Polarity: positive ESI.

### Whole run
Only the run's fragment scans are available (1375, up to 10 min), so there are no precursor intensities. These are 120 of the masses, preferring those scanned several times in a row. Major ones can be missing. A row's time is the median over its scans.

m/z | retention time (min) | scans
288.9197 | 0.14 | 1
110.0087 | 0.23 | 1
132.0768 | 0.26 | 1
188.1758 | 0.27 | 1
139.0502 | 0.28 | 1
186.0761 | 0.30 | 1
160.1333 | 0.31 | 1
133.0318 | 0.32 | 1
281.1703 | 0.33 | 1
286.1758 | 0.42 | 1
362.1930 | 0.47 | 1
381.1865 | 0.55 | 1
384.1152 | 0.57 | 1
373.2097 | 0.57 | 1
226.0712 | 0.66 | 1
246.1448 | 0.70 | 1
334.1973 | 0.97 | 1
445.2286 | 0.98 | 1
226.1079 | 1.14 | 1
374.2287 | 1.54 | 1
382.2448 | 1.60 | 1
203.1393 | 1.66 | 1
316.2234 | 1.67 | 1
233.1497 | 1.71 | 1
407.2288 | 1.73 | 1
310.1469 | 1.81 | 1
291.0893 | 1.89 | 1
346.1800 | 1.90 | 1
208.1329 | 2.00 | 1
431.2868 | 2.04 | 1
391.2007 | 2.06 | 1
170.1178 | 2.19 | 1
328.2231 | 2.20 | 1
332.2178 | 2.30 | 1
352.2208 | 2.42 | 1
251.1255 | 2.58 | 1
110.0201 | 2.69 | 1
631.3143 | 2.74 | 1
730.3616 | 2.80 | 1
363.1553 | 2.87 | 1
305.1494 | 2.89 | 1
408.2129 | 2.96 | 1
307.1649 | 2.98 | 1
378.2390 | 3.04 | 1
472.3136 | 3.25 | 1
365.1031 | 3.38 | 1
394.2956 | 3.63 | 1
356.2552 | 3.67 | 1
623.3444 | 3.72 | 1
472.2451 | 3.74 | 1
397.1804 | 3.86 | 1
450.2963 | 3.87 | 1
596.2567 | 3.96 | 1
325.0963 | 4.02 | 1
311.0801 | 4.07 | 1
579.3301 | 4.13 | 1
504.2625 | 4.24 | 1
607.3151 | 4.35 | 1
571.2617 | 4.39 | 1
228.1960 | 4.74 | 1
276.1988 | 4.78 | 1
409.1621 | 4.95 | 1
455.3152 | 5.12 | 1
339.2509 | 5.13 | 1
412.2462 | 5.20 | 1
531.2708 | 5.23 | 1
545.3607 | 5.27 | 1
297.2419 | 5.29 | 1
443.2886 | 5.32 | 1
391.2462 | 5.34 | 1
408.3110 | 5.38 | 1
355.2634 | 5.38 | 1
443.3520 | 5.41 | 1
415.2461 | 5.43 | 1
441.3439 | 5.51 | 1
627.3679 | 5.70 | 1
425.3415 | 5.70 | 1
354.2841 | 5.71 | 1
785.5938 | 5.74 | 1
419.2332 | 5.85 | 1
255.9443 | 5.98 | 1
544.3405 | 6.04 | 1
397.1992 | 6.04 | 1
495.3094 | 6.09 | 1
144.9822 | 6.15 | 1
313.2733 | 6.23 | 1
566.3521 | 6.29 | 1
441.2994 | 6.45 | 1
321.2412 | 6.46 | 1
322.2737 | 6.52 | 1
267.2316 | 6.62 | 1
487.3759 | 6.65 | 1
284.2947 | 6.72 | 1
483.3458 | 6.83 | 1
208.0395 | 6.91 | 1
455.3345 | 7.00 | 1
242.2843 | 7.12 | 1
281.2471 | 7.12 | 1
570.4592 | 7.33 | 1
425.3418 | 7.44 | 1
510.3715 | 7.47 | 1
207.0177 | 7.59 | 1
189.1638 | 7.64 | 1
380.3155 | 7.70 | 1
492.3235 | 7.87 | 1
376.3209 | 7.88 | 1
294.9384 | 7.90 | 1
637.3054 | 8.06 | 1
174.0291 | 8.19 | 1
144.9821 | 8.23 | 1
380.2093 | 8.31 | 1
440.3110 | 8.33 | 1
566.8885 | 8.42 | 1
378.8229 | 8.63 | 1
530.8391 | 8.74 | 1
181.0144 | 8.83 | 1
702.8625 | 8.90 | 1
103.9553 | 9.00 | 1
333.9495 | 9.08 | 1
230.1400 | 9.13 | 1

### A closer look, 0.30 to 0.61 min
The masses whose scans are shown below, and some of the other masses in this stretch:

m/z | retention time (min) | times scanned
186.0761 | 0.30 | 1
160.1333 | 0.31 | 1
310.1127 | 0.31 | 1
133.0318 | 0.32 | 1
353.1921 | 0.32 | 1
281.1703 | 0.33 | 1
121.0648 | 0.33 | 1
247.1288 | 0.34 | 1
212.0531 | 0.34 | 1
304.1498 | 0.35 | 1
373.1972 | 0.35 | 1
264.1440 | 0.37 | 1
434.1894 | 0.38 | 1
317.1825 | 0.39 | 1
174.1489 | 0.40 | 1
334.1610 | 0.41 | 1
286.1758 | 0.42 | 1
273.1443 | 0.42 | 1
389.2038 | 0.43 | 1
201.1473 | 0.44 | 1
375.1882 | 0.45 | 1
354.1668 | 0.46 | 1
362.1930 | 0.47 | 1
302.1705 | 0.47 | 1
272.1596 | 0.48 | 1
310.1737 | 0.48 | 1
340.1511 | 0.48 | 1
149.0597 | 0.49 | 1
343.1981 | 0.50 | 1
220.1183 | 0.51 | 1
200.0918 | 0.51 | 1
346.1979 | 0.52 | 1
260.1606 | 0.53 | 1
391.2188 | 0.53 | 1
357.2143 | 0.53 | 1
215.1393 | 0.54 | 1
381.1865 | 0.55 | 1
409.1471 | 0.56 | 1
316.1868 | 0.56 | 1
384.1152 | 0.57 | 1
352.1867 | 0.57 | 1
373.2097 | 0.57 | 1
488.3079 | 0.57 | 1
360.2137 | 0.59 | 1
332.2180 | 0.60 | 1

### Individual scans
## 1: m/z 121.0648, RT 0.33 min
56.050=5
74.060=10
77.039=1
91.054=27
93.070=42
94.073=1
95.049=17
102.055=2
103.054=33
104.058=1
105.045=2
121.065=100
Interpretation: Ion formula C8H9O+; adduct and structure open.
Annotated peaks: m/z 91.054 C7H7+ | m/z 93.070 C7H9+ | m/z 95.049 C6H7O+ | m/z 103.054 C8H7+ | m/z 121.065 precursor

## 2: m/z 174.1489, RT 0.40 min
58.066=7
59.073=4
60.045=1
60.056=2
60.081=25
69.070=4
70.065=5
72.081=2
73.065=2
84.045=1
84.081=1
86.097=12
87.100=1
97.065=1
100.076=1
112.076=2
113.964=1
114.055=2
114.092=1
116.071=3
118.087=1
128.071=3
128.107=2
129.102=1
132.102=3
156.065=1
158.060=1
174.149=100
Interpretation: Ion formula C9H20NO2+; adduct and structure open.
Annotated peaks: m/z 58.066 C3H8N+ | m/z 60.045 C2H6NO+ | m/z 60.081 C3H10N+ | m/z 69.070 C5H9+ | m/z 70.065 C4H8N+ | m/z 72.081 C4H10N+ | m/z 73.065 C4H9O+ | m/z 84.081 C5H10N+ | m/z 86.097 C5H12N+ | m/z 112.076 C6H10NO+ | m/z 116.071 C5H10NO2+ | m/z 118.087 C5H12NO2+ | m/z 128.107 C7H14NO+ | m/z 132.102 C6H14NO2+ | m/z 174.149 precursor

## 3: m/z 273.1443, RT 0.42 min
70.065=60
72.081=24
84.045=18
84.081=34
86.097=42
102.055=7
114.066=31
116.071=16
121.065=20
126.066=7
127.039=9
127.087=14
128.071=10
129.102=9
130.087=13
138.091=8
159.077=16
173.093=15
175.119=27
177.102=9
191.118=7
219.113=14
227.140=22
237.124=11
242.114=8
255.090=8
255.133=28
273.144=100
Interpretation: Ion formula C12H21N2O5+; adduct and structure open. Another ion of the same compound would help confirm this.
Annotated peaks: m/z 70.065 C4H8N+ | m/z 72.081 C4H10N+ | m/z 84.045 C4H6NO+ | m/z 84.081 C5H10N+ | m/z 86.097 C5H12N+ | m/z 102.055 C4H8NO2+ | m/z 116.071 C5H10NO2+ | m/z 121.065 C8H9O+ | m/z 127.039 C6H7O3+ | m/z 127.087 C6H11N2O+ | m/z 128.071 C6H10NO2+ | m/z 129.102 C6H13N2O+ | m/z 130.087 C6H12NO2+ | m/z 138.091 C8H12NO+ | m/z 159.077 C6H11N2O3+ | m/z 173.093 C7H13N2O3+ | m/z 177.102 C10H13N2O+ | m/z 191.118 C11H15N2O+ | m/z 219.113 C12H15N2O2+ | m/z 227.140 C11H19N2O3+ | m/z 237.124 C12H17N2O3+ | m/z 273.144 precursor

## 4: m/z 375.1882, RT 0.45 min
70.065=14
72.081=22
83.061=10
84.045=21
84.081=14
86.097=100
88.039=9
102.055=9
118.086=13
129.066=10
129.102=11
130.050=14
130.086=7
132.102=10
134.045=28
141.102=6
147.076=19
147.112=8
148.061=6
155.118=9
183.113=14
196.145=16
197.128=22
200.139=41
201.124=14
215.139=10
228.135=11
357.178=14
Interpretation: [M+H]+ of C15H26N4O7; a weak lead is Leu-Asp-Gln, CC(C)CC(N)C(=O)NC(CC(=O)O)C(=O)NC(CCC(N)=O)C(=O)O or something close to it.
Annotated peaks: m/z 70.065 C4H8N+ | m/z 72.081 C4H10N+ | m/z 83.061 C4H7N2+ | m/z 84.045 C4H6NO+ | m/z 84.081 C5H10N+ | m/z 86.097 C5H12N+ | m/z 88.039 C3H6NO2+ | m/z 102.055 C4H8NO2+ | m/z 118.086 C5H12NO2+ | m/z 129.066 C5H9N2O2+ | m/z 129.102 C6H13N2O+ | m/z 130.050 C5H8NO3+ | m/z 130.086 C6H12NO2+ | m/z 132.102 C6H14NO2+ | m/z 134.045 C4H8NO4+ | m/z 141.102 C7H13N2O+ | m/z 147.076 C5H11N2O3+ | m/z 147.112 C6H15N2O2+ | m/z 148.061 C5H10NO4+ | m/z 155.118 C8H15N2O+ | m/z 183.113 C9H15N2O2+ | m/z 196.145 C10H18N3O+ | m/z 197.128 C10H17N2O2+ | m/z 200.139 C9H18N3O2+ | m/z 201.124 C9H17N2O3+ | m/z 215.139 C10H19N2O3+ | m/z 228.135 C10H18N3O3+ | m/z 357.178 C15H25N4O6+

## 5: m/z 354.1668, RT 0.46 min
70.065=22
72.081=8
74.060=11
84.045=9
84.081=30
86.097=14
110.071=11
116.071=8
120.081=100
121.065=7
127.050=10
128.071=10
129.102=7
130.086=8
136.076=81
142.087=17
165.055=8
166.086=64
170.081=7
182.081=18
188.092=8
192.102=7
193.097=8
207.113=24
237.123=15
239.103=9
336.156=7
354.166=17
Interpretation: Ion C16H24N3O6+, likely [M+H]+ of C16H23N3O6; structure open. This scan alone may not settle the call.
Annotated peaks: m/z 70.065 C4H8N+ | m/z 72.081 C4H10N+ | m/z 74.060 C3H8NO+ | m/z 84.045 C4H6NO+ | m/z 84.081 C5H10N+ | m/z 86.097 C5H12N+ | m/z 110.071 C5H8N3+ | m/z 116.071 C5H10NO2+ | m/z 120.081 C8H10N+ | m/z 121.065 C8H9O+ | m/z 127.050 C5H7N2O2+ | m/z 128.071 C6H10NO2+ | m/z 129.102 C6H13N2O+ | m/z 130.086 C6H12NO2+ | m/z 136.076 C8H10NO+ | m/z 142.087 C7H12NO2+ | m/z 165.055 C9H9O3+ | m/z 166.086 C9H12NO2+ | m/z 170.081 C8H12NO3+ | m/z 182.081 C9H12NO3+ | m/z 188.092 C8H14NO4+ | m/z 192.102 C11H14NO2+ | m/z 193.097 C10H13N2O2+ | m/z 207.113 C11H15N2O2+ | m/z 237.123 C12H17N2O3+ | m/z 239.103 C11H15N2O4+ | m/z 336.156 C16H22N3O5+ | m/z 354.166 precursor
Candidates for C16H23N3O6 [M+H]+, with the chance of each: Thr-Ala-Tyr, CC(NC(=O)C(N)C(C)O)C(=O)NC(Cc1ccc(O)cc1)C(=O)O: 8% | Ala-Thr-Tyr, CC(N)C(=O)NC(C(=O)NC(Cc1ccc(O)cc1)C(=O)O)C(C)O: 6% | other: 86%

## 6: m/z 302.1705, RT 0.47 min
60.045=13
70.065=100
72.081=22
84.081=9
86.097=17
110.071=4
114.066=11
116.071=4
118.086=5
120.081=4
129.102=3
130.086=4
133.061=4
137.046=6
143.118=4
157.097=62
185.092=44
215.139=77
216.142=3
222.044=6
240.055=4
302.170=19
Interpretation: Ion C13H24N3O5+, likely [M+H]+ of C13H23N3O5; structure open. Likely class: Carboxylic acids and derivatives.
Annotated peaks: m/z 60.045 C2H6NO+ | m/z 70.065 C4H8N+ | m/z 72.081 C4H10N+ | m/z 84.081 C5H10N+ | m/z 86.097 C5H12N+ | m/z 110.071 C5H8N3+ | m/z 114.066 C4H8N3O+ | m/z 118.086 C5H12NO2+ | m/z 120.081 C8H10N+ | m/z 143.118 C7H15N2O+ | m/z 157.097 C7H13N2O2+ | m/z 185.092 C8H13N2O3+ | m/z 215.139 C10H19N2O3+ | m/z 302.170 precursor

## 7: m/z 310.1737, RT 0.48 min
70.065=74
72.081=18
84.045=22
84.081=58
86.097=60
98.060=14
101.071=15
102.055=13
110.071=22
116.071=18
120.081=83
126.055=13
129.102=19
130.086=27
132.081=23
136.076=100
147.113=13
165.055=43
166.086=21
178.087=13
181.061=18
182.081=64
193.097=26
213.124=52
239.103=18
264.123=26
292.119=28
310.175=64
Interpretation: Ion C13H25N3NaO4+, likely [M+Na]+ of C13H25N3O4; structure open.
Annotated peaks: m/z 70.065 C4H8N+ | m/z 72.081 C4H10N+ | m/z 84.045 C4H6NO+ | m/z 84.081 C5H10N+ | m/z 86.097 C5H12N+ | m/z 98.060 C5H8NO+ | m/z 101.071 C4H9N2O+ | m/z 102.055 C4H8NO2+ | m/z 110.071 C5H8N3+ | m/z 116.071 C5H10NO2+ | m/z 120.081 C8H10N+ | m/z 126.055 C6H8NO2+ | m/z 129.102 C6H13N2O+ | m/z 130.086 C6H12NO2+ | m/z 132.081 C9H10N+ | m/z 136.076 C8H10NO+ | m/z 147.113 C6H15N2O2+ | m/z 165.055 C9H9O3+ | m/z 166.086 C9H12NO2+ | m/z 178.087 C10H12NO2+ | m/z 182.081 C9H12NO3+ | m/z 193.097 C10H13N2O2+ | m/z 213.124 C10H17N2O3+ | m/z 310.175 precursor

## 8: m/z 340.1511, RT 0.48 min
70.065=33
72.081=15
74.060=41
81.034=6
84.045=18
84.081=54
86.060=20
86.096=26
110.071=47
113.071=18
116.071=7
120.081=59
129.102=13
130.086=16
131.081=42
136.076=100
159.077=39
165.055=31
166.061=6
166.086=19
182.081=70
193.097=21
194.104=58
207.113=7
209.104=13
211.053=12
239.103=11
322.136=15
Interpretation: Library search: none. Ranked ion formulas (unconfirmed): C15H22N3O6+ 0.13. Fragments with one fitting formula: 159.077 C6H11N2O3+, 136.076 C8H10NO+, 131.081 C5H11N2O2+, 129.102 C6H13N2O+, 120.081 C8H10N+, 116.071 C5H10NO2+, 113.071 C5H9N2O+, 110.071 C5H8N3+, 86.096 C5H12N+, 86.060 C4H8NO+, 84.081 C5H10N+, 84.045 C4H6NO+, 81.034 C5H5O+, 74.060 C3H8NO+, 72.081 C4H10N+, 70.065 C4H8N+.

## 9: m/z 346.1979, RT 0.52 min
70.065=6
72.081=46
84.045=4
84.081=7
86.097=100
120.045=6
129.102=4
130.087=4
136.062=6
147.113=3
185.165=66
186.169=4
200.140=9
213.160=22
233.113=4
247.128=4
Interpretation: Ion C15H28N3O6+, likely [M+H]+ of C15H27N3O6; structure open. This scan alone may not settle the call.
Annotated peaks: m/z 70.065 C4H8N+ | m/z 72.081 C4H10N+ | m/z 84.081 C5H10N+ | m/z 86.097 C5H12N+ | m/z 120.045 C7H6NO+ | m/z 129.102 C6H13N2O+ | m/z 130.087 C6H12NO2+ | m/z 185.165 C10H21N2O+ | m/z 200.140 C9H18N3O2+ | m/z 213.160 C11H21N2O2+
Candidates for C15H27N3O6 [M+H]+, with the chance of each: Val-Leu-Asp, CC(C)CC(NC(=O)C(N)C(C)C)C(=O)NC(CC(=O)O)C(=O)O: 9% | Val-Ile-Asp, CCC(C)C(NC(=O)C(N)C(C)C)C(=O)NC(CC(=O)O)C(=O)O: 4% | Leu-Val-Asp, CC(C)CC(N)C(=O)NC(C(=O)NC(CC(=O)O)C(=O)O)C(C)C: 3% | other: 84%

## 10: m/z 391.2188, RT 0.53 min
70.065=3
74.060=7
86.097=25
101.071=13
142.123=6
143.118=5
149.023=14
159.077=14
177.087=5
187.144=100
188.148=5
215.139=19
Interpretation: Ion C16H31N4O7+, likely [M+H]+ of C16H30N4O7; structure open. Likely class: Polypeptides.
Annotated peaks: m/z 74.060 C3H8NO+ | m/z 86.097 C5H12N+ | m/z 101.071 C4H9N2O+ | m/z 142.123 C8H16NO+ | m/z 143.118 C7H15N2O+ | m/z 149.023 C8H5O3+ | m/z 159.077 C6H11N2O3+ | m/z 177.087 C6H13N2O4+ | m/z 187.144 C9H19N2O2+ | m/z 215.139 C10H19N2O3+

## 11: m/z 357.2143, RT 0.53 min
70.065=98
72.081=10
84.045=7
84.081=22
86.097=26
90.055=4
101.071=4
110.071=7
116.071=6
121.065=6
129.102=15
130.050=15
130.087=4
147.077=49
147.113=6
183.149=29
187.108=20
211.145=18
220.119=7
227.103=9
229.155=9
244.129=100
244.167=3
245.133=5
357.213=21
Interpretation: Ion C16H29N4O5+, likely [M+H]+ of C16H28N4O5; structure open.
Annotated peaks: m/z 70.065 C4H8N+ | m/z 72.081 C4H10N+ | m/z 84.045 C4H6NO+ | m/z 84.081 C5H10N+ | m/z 86.097 C5H12N+ | m/z 90.055 C3H8NO2+ | m/z 110.071 C5H8N3+ | m/z 116.071 C5H10NO2+ | m/z 121.065 C8H9O+ | m/z 129.102 C6H13N2O+ | m/z 130.050 C5H8NO3+ | m/z 130.087 C6H12NO2+ | m/z 147.077 C5H11N2O3+ | m/z 147.113 C6H15N2O2+ | m/z 183.149 C10H19N2O+ | m/z 187.108 C8H15N2O3+ | m/z 211.145 C11H19N2O2+ | m/z 220.119 C9H18NO5+ | m/z 227.103 C10H15N2O4+ | m/z 229.155 C11H21N2O3+ | m/z 244.129 C10H18N3O4+ | m/z 357.213 precursor
Candidates for C16H28N4O5 [M+H]+, with the chance of each: Leu-Pro-Gln, CC(C)CC(N)C(=O)N1CCCC1C(=O)NC(CCC(N)=O)C(=O)O: 15% | Ile-Pro-Gln, CCC(C)C(N)C(=O)N1CCCC1C(=O)NC(CCC(N)=O)C(=O)O: 12% | other: 73%

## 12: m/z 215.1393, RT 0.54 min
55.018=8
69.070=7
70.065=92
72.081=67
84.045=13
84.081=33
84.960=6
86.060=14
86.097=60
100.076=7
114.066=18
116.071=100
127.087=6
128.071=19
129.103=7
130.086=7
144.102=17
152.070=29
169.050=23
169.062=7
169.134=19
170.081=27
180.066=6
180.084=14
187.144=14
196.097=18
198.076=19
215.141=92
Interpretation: Ion C10H19N2O3+, likely [M+H]+ of C10H18N2O3; structure open. Likely class: Carboxylic acids and derivatives.
Annotated peaks: m/z 55.018 C3H3O+ | m/z 69.070 C5H9+ | m/z 70.065 C4H8N+ | m/z 72.081 C4H10N+ | m/z 84.045 C4H6NO+ | m/z 84.081 C5H10N+ | m/z 86.060 C4H8NO+ | m/z 86.097 C5H12N+ | m/z 100.076 C5H10NO+ | m/z 116.071 C5H10NO2+ | m/z 127.087 C6H11N2O+ | m/z 128.071 C6H10NO2+ | m/z 129.103 C6H13N2O+ | m/z 130.086 C6H12NO2+ | m/z 144.102 C7H14NO2+ | m/z 152.070 C8H10NO2+ | m/z 169.134 C9H17N2O+ | m/z 170.081 C8H12NO3+ | m/z 187.144 C9H19N2O2+ | m/z 215.141 precursor

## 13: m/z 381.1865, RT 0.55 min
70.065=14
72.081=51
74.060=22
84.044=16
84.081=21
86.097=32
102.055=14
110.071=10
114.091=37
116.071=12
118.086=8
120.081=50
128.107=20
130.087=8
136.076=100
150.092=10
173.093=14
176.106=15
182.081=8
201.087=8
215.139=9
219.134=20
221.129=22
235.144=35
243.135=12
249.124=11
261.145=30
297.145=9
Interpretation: Ion C15H29N2O9+, likely [M+H]+ of C15H28N2O9; structure open. This scan alone may not settle the call.
Annotated peaks: m/z 70.065 C4H8N+ | m/z 72.081 C4H10N+ | m/z 74.060 C3H8NO+ | m/z 84.044 C4H6NO+ | m/z 84.081 C5H10N+ | m/z 86.097 C5H12N+ | m/z 102.055 C4H8NO2+ | m/z 114.091 C6H12NO+ | m/z 116.071 C5H10NO2+ | m/z 118.086 C5H12NO2+ | m/z 120.081 C8H10N+ | m/z 128.107 C7H14NO+ | m/z 130.087 C6H12NO2+ | m/z 136.076 C8H10NO+ | m/z 150.092 C9H12NO+ | m/z 173.093 C7H13N2O3+ | m/z 176.106 C11H14NO+ | m/z 182.081 C9H12NO3+ | m/z 201.087 C8H13N2O4+ | m/z 215.139 C10H19N2O3+ | m/z 219.134 C9H19N2O4+ | m/z 221.129 C12H17N2O2+ | m/z 235.144 C13H19N2O2+ | m/z 243.135 C11H19N2O4+ | m/z 249.124 C13H17N2O3+ | m/z 261.145 C11H21N2O5+ | m/z 297.145 C14H21N2O5+

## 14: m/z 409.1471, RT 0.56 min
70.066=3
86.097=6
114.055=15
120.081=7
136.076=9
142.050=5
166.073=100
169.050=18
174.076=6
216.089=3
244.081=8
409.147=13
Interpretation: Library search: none. Ranked ion formulas (unconfirmed): C16H21N6O7+ 0.52. The first would be C16H20N6O7 as [M+H]+. Under C16H21N6O7+: peaks explained: 244.081 C10H14NO6+, 174.076 C7H12NO4+, 169.050 C8H9O4+, 166.073 C6H8N5O+, 142.050 C6H8NO3+, 136.076 C8H10NO+, 120.081 C8H10N+, 114.055 C5H8NO2+, 86.097 C5H12N+.

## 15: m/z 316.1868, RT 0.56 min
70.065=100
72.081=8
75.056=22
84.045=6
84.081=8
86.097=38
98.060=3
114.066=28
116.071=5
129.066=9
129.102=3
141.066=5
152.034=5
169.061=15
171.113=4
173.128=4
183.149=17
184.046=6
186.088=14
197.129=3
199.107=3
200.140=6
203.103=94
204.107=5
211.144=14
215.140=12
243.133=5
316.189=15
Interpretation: [M+H]+ of C14H25N3O5; a weak lead is Ile-Pro-Ser, CCC(C)C(N)C(=O)N1CCCC1C(=O)NC(CO)C(=O)O or something close to it. Likely class: Polypeptides.
Annotated peaks: m/z 70.065 C4H8N+ | m/z 72.081 C4H10N+ | m/z 75.056 C2H7N2O+ | m/z 84.045 C4H6NO+ | m/z 84.081 C5H10N+ | m/z 86.097 C5H12N+ | m/z 114.066 C4H8N3O+ | m/z 129.066 C5H9N2O2+ | m/z 141.066 C6H9N2O2+ | m/z 152.034 C7H6NO3+ | m/z 169.061 C7H9N2O3+ | m/z 171.113 C8H15N2O2+ | m/z 183.149 C10H19N2O+ | m/z 186.088 C7H12N3O3+ | m/z 200.140 C9H18N3O2+ | m/z 203.103 C8H15N2O4+ | m/z 211.144 C11H19N2O2+ | m/z 215.140 C10H19N2O3+ | m/z 243.133 C11H19N2O4+ | m/z 316.189 precursor

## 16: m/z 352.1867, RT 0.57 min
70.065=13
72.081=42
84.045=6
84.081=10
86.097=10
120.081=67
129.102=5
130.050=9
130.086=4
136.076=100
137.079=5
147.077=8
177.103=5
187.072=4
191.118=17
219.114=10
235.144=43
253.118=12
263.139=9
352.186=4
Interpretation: [M+H]+ of C17H25N3O5; a weak lead is Tyr-Val-Ala, CC(NC(=O)C(NC(=O)C(N)Cc1ccc(O)cc1)C(C)C)C(=O)O or something close to it.
Annotated peaks: m/z 70.065 C4H8N+ | m/z 72.081 C4H10N+ | m/z 84.045 C4H6NO+ | m/z 84.081 C5H10N+ | m/z 86.097 C5H12N+ | m/z 120.081 C8H10N+ | m/z 129.102 C6H13N2O+ | m/z 130.050 C5H8NO3+ | m/z 130.086 C6H12NO2+ | m/z 136.076 C8H10NO+ | m/z 147.077 C5H11N2O3+ | m/z 177.103 C10H13N2O+ | m/z 191.118 C11H15N2O+ | m/z 219.114 C12H15N2O2+ | m/z 235.144 C13H19N2O2+ | m/z 253.118 C12H17N2O4+ | m/z 263.139 C14H19N2O3+ | m/z 352.186 precursor
Candidates for C17H25N3O5 [M+H]+, with the chance of each: Tyr-Val-Ala, CC(NC(=O)C(NC(=O)C(N)Cc1ccc(O)cc1)C(C)C)C(=O)O: 13% | Tyr-Ala-Val, CC(NC(=O)C(N)Cc1ccc(O)cc1)C(=O)NC(C(=O)O)C(C)C: 12% | Val-Tyr-Ala, CC(NC(=O)C(Cc1ccc(O)cc1)NC(=O)C(N)C(C)C)C(=O)O: 3% | other: 72%

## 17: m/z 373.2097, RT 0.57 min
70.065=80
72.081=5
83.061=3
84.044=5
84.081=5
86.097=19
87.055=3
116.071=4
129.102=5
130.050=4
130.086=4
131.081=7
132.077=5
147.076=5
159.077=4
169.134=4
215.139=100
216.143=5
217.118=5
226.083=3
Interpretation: Elutes with scan 10, and together they fit one molecule, C16H30N4O7, as [M+H]+ there and [M+H-H2O]+ here. The ion is then C16H29N4O6+.
Annotated peaks: m/z 70.065 C4H8N+ | m/z 72.081 C4H10N+ | m/z 84.044 C4H6NO+ | m/z 84.081 C5H10N+ | m/z 86.097 C5H12N+ | m/z 129.102 C6H13N2O+ | m/z 130.086 C6H12NO2+ | m/z 131.081 C5H11N2O2+ | m/z 132.077 C4H10N3O2+ | m/z 147.076 C5H11N2O3+ | m/z 169.134 C9H17N2O+ | m/z 215.139 C10H19N2O3+ | m/z 217.118 C9H17N2O4+
Candidates for C16H28N4O6 [M+H]+, with the chance of each: CC(NC(=O)C(N)CO)C(=O)N1CCCC1C(=O)NC(C(=O)O)C(C)C (in silico): 6% | CC(N)C(=O)NC(CO)C(=O)N1CCCC1C(=O)NC(C(=O)O)C(C)C (in silico): 6% | other: 88%

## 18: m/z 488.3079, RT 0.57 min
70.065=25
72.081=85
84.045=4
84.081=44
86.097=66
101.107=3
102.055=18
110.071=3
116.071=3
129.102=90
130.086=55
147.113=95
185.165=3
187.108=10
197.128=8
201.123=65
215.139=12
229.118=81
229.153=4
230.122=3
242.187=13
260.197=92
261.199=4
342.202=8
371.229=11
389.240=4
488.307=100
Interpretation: Ion C22H42N5O7+, likely [M+H]+ of C22H41N5O7; structure open.
Annotated peaks: m/z 70.065 C4H8N+ | m/z 72.081 C4H10N+ | m/z 84.045 C4H6NO+ | m/z 84.081 C5H10N+ | m/z 86.097 C5H12N+ | m/z 102.055 C4H8NO2+ | m/z 129.102 C6H13N2O+ | m/z 130.086 C6H12NO2+ | m/z 147.113 C6H15N2O2+ | m/z 187.108 C8H15N2O3+ | m/z 197.128 C10H17N2O2+ | m/z 201.123 C9H17N2O3+ | m/z 215.139 C10H19N2O3+ | m/z 229.118 C10H17N2O4+ | m/z 242.187 C12H24N3O2+ | m/z 260.197 C12H26N3O3+ | m/z 342.202 C16H28N3O5+ | m/z 371.229 C17H31N4O5+ | m/z 488.307 precursor

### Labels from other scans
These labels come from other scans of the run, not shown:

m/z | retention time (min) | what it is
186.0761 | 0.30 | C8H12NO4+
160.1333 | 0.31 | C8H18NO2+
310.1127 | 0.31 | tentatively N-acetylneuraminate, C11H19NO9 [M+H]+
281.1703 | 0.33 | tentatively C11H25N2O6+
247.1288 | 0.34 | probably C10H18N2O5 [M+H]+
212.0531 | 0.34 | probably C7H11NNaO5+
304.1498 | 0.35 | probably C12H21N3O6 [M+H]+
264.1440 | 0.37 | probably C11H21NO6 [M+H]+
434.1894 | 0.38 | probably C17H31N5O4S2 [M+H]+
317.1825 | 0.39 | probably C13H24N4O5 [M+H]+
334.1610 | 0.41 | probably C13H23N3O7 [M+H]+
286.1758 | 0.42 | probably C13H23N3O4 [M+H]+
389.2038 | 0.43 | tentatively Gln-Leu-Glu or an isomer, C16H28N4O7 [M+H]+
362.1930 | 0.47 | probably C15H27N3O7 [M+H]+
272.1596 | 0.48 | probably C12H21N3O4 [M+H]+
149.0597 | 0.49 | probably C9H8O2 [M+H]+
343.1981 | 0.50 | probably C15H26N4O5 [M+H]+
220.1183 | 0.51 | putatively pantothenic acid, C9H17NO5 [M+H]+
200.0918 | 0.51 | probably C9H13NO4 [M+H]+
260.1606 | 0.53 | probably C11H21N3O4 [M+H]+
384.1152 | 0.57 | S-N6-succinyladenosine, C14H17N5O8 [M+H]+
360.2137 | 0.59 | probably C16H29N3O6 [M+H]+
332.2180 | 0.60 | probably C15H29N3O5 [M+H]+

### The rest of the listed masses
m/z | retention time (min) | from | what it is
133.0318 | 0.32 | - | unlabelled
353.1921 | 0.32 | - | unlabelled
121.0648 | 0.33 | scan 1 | C8H9O+
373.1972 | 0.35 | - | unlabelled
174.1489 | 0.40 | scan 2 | C9H20NO2+
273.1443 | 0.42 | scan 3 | probably C12H21N2O5+
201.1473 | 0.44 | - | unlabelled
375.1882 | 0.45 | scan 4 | tentatively Leu-Asp-Gln or an isomer, C15H26N4O7 [M+H]+
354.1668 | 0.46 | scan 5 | probably C16H23N3O6 [M+H]+
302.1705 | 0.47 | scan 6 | probably C13H23N3O5 [M+H]+
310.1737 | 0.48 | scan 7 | probably C13H25N3O4 [M+Na]+
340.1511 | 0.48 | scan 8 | unlabelled
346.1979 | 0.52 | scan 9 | probably C15H27N3O6 [M+H]+
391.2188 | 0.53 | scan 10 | probably C16H30N4O7 [M+H]+
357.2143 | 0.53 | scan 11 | probably C16H28N4O5 [M+H]+
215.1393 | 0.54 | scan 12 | probably C10H18N2O3 [M+H]+
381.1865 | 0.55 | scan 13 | probably C15H28N2O9 [M+H]+
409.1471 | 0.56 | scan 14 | unlabelled
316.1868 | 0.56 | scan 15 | tentatively Ile-Pro-Ser or an isomer, C14H25N3O5 [M+H]+
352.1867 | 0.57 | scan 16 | tentatively Tyr-Val-Ala or an isomer, C17H25N3O5 [M+H]+
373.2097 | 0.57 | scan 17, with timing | probably [M+H-H2O]+ of the molecule that gives 391.2188 (C16H30N4O7)
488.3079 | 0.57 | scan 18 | probably C22H41N5O7 [M+H]+

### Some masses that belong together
- At 0.53 min, 2 masses probably come from one molecule, C16H30N4O7: 391.2188 [M+H]+ and 373.2097 [M+H-H2O]+.